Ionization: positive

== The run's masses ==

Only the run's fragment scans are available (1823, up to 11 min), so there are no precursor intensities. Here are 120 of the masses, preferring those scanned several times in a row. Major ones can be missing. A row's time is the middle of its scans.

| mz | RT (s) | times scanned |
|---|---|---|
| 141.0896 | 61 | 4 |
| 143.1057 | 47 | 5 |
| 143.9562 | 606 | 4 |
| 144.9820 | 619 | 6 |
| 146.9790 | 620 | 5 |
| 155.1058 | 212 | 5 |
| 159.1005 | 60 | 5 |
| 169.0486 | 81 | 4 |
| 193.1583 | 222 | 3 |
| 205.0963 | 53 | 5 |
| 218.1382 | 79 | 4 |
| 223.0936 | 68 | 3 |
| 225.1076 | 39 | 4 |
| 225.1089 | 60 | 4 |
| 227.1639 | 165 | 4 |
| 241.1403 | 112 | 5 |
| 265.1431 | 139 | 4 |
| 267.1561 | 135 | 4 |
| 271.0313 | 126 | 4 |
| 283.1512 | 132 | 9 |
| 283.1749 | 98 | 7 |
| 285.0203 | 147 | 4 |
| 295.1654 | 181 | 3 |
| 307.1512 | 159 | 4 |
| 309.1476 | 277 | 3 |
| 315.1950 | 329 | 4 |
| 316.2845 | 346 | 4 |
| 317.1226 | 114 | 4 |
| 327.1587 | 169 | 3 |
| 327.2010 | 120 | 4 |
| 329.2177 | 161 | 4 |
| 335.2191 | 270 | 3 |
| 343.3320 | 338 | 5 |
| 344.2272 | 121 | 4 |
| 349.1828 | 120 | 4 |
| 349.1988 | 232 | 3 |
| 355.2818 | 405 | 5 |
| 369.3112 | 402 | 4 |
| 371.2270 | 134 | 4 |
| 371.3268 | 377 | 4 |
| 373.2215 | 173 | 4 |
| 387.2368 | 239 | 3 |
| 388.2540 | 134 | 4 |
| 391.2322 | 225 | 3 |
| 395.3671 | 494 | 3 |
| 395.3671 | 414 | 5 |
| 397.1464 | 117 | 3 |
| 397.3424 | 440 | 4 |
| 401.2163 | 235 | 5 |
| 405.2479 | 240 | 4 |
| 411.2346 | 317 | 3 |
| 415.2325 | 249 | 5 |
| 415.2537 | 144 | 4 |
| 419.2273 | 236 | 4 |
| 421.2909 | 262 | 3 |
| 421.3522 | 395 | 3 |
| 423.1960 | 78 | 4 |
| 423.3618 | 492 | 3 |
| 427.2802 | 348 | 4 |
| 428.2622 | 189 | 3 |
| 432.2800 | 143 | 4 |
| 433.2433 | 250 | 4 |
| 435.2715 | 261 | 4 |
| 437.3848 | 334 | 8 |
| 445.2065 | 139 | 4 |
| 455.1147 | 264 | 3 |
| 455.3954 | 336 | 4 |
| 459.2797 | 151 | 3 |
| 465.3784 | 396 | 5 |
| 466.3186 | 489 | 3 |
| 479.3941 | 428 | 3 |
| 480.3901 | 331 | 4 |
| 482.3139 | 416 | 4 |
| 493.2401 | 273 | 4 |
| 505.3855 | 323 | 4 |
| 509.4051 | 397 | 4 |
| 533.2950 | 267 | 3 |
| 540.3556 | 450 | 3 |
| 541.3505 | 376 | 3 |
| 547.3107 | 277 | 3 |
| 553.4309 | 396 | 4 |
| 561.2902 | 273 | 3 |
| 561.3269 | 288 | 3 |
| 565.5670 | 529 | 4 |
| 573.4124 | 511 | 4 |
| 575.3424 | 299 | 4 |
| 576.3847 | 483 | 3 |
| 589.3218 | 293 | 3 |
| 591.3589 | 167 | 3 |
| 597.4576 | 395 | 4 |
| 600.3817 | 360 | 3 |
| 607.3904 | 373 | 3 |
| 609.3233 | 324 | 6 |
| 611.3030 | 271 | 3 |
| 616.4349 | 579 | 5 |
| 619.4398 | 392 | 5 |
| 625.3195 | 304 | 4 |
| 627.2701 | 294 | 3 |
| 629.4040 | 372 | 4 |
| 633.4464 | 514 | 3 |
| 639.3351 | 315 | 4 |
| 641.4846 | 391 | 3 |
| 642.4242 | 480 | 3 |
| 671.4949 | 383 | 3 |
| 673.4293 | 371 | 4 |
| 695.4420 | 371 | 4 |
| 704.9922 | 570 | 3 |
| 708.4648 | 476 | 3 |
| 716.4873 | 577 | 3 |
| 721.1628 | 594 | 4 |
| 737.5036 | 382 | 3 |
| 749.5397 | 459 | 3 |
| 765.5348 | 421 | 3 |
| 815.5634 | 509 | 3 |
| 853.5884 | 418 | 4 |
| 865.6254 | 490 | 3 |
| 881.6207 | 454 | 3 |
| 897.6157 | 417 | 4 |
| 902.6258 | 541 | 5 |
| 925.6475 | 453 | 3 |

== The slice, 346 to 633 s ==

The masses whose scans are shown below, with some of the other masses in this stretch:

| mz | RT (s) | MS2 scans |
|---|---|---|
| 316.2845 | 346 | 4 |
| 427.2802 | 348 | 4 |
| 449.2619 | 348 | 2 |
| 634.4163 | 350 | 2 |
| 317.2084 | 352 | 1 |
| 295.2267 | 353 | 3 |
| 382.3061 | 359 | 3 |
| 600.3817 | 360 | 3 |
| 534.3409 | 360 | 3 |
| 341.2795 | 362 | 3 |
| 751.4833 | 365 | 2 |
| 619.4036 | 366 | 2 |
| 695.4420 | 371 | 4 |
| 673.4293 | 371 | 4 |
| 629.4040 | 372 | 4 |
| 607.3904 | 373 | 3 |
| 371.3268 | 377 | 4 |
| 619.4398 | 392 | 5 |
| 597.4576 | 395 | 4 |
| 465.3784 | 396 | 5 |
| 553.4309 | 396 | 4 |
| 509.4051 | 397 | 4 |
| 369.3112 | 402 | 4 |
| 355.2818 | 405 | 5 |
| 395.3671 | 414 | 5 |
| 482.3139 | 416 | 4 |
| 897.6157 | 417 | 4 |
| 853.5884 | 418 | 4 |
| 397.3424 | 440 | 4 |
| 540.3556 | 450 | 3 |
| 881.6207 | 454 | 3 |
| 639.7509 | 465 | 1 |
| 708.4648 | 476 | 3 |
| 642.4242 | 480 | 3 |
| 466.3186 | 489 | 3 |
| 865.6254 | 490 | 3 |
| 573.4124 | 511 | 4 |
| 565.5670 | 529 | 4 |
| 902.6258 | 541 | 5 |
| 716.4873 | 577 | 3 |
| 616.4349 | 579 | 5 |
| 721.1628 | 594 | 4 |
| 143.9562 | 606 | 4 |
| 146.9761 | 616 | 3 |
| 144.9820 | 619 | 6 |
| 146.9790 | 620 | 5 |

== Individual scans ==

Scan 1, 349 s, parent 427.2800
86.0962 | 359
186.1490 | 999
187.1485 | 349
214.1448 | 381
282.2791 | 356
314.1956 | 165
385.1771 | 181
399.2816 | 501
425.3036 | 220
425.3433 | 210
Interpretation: Tentative composition C22H39N2O6+. Confidence 0.89. Likely class: Peptidomimetics.
Peak formulas, by exact mass:
314.1956 = C16H28NO5+
282.2791 = C18H36NO+
187.1485 = C14H19+
186.1490 = C10H20NO2+
86.0962 = C5H12N+
Structure candidates for C22H38N2O6 [M+H]+, most likely first:
0.24 Angolide, CCC(C)C1N=C(O)C(C(C)C)OC(=O)C(C(C)CC)N=C(O)C(C(C)C)OC1=O
0.04 CC(C)CC1NC(=O)C(C(C)C)OC(=O)C(C(C)C)OC(=O)C(CC(C)C)NC1=O (in silico)
0.72 none of these

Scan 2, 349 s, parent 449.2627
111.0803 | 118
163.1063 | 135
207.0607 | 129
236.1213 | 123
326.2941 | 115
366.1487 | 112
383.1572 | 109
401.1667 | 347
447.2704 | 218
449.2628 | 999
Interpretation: Tentative composition C22H38N2NaO6+. This ion alone may not settle the call.

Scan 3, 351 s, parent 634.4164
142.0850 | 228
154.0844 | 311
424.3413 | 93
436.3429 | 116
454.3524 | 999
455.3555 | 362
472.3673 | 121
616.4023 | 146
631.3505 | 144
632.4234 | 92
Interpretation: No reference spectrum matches. No formula scored well. Losses from the precursor: C6H12O6 to 454.3524.

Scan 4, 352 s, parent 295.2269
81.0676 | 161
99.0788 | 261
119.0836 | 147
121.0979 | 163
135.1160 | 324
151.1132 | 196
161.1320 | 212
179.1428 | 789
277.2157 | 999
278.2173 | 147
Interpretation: A weak lead: FA 18:3;O, C18H30O3, [M+H]+. A better scan would help confirm this. Confidence 0.54.
Peak formulas, by exact mass:
277.2157 = C18H29O2+ (H2O lost)
179.1428 = C12H19O+
161.1320 = C12H17+
135.1160 = C10H15+

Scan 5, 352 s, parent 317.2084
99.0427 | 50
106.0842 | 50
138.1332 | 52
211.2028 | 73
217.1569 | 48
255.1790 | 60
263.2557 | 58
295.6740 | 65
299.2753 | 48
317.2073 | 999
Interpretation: Elutes with scan 4, and together they fit one molecule, C18H30O3, as [M+H]+ there and [M+Na]+ here. That would make the ion C18H30NaO3+.

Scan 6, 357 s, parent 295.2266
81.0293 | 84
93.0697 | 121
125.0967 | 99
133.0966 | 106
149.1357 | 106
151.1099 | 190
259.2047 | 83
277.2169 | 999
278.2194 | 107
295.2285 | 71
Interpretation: The ion is C18H31O3+. Confidence 1.00.
Peak formulas, by exact mass:
295.2285 = C18H31O3+ (precursor)
277.2169 = C18H29O2+ (H2O lost)
259.2047 = C18H27O+ (2 H2O lost)
125.0967 = C8H13O+
93.0697 = C7H9+

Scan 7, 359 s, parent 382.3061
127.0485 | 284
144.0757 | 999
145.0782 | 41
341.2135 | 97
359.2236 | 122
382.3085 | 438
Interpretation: Tentative composition C21H40N3O3+. A better scan would help confirm this. Confidence 0.79.
Peak formulas, by exact mass:
382.3085 = C21H40N3O3+ (precursor)
144.0757 = C5H10N3O2+

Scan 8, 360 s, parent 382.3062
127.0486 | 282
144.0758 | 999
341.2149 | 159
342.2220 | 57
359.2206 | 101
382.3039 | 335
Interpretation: Tentative composition C21H40N3O3+. A better scan would help confirm this. Confidence 0.79.
Peak formulas, by exact mass:
382.3039 = C21H40N3O3+ (precursor)
144.0758 = C5H10N3O2+

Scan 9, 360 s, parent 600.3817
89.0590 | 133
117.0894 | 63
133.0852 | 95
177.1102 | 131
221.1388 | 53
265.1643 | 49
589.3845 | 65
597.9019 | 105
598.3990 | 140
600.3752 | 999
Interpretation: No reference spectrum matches. No formula scored well. Small ions: 89.0590 C4H9O2+.

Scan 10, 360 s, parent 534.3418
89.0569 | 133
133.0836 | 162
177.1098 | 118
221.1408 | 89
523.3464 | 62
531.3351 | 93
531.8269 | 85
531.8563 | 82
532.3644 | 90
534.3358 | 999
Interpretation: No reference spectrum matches. No formula scored well.

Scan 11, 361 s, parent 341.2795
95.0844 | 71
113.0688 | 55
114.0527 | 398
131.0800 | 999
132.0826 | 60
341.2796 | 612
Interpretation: The ion is C19H37N2O3+. A better scan would help confirm this.

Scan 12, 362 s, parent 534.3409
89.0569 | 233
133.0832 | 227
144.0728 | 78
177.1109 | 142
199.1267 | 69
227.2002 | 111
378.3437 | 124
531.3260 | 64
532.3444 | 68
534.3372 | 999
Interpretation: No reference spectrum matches. No formula scored well.

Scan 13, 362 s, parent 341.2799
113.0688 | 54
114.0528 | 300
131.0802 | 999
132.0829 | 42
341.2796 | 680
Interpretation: The ion is C19H37N2O3+. A better scan would help confirm this.

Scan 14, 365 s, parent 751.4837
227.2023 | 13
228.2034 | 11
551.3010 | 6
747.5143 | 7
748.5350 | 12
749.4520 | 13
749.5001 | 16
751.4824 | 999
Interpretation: Tentative composition C36H72NaO14+.

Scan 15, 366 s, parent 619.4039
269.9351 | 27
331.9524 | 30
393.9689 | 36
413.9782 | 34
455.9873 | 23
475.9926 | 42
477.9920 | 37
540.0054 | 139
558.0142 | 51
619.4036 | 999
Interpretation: Tentative composition C30H60NaO11+.

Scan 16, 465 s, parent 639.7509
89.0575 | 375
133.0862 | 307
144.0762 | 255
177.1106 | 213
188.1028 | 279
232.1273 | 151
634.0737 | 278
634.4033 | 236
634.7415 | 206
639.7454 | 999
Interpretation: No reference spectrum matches. No formula scored well. Small ions: 144.0762 C5H10N3O2+, 133.0862 C6H13O3+.

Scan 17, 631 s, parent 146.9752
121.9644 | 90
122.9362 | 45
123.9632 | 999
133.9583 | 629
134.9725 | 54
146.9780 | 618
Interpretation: Reads as inorganic or metal-containing ion. Confidence 0.80.

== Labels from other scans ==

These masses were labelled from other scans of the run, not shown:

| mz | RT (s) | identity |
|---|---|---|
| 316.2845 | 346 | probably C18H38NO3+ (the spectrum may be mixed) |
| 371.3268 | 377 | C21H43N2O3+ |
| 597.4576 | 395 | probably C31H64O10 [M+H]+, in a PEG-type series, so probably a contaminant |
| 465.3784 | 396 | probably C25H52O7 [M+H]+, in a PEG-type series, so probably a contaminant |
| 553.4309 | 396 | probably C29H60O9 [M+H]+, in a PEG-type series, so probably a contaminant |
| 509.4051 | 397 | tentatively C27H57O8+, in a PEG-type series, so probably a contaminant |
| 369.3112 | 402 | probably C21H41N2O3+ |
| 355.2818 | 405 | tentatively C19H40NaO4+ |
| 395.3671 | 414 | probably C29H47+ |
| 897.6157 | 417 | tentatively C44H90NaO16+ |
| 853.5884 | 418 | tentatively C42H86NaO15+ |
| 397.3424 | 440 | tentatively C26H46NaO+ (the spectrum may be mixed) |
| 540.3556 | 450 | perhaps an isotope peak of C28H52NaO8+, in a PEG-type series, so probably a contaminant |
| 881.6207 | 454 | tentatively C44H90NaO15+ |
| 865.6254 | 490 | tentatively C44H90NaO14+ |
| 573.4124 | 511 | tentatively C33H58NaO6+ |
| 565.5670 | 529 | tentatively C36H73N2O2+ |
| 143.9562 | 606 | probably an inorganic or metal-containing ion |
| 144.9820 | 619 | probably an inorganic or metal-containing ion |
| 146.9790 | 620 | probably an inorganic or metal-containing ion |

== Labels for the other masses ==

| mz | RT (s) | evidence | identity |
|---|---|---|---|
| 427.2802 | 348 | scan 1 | tentatively C22H39N2O6+ |
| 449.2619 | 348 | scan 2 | tentatively C22H38N2NaO6+ |
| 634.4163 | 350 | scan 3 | unassigned |
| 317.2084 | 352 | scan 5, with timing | probably [M+Na]+ of the molecule that gives 295.2267 (tentatively FA 18:3;O) |
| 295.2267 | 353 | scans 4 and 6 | tentatively FA 18:3;O, C18H30O3 [M+H]+ |
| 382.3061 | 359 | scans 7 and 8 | tentatively C21H40N3O3+ |
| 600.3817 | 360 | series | probably a PEG-type polymer or detergent, one of a series 44.026 Da apart in neutral mass |
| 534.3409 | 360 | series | probably a PEG-type polymer or detergent, one of a series 44.026 Da apart in neutral mass |
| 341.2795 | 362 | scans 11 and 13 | probably C19H37N2O3+ |
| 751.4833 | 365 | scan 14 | tentatively C36H72NaO14+ |
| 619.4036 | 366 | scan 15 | tentatively C30H60NaO11+ |
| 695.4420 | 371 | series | probably a PEG-type polymer or detergent, one of a series 44.026 Da apart in neutral mass |
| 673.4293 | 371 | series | probably a PEG-type polymer or detergent, one of a series 44.026 Da apart in neutral mass |
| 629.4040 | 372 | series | probably a PEG-type polymer or detergent, one of a series 44.026 Da apart in neutral mass |
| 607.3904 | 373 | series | probably a PEG-type polymer or detergent, one of a series 44.026 Da apart in neutral mass |
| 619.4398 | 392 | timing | probably [M+Na]+ of the molecule that gives 597.4576 (C31H64O10), in a PEG-type series, so probably a contaminant |
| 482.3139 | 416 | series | probably a PEG-type polymer or detergent, one of a series 44.026 Da apart in neutral mass |
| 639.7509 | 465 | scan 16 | unassigned |
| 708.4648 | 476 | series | probably a PEG-type polymer or detergent, one of a series 44.026 Da apart in neutral mass |
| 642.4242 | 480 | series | probably a PEG-type polymer or detergent, one of a series 44.026 Da apart in neutral mass |
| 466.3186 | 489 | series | probably a PEG-type polymer or detergent, one of a series 44.026 Da apart in neutral mass |
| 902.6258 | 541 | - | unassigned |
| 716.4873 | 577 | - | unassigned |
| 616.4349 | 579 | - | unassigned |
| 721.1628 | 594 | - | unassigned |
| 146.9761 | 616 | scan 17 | probably an inorganic or metal-containing ion |

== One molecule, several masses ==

- At 353 s, 2 masses probably come from one molecule, tentatively FA 18:3;O (C18H30O3): 295.2267 [M+H]+ and 317.2084 [M+Na]+.
- At 395 s, 2 masses probably come from one molecule, C31H64O10, in a PEG-type series, so probably a contaminant: 597.4576 [M+H]+ and 619.4398 [M+Na]+.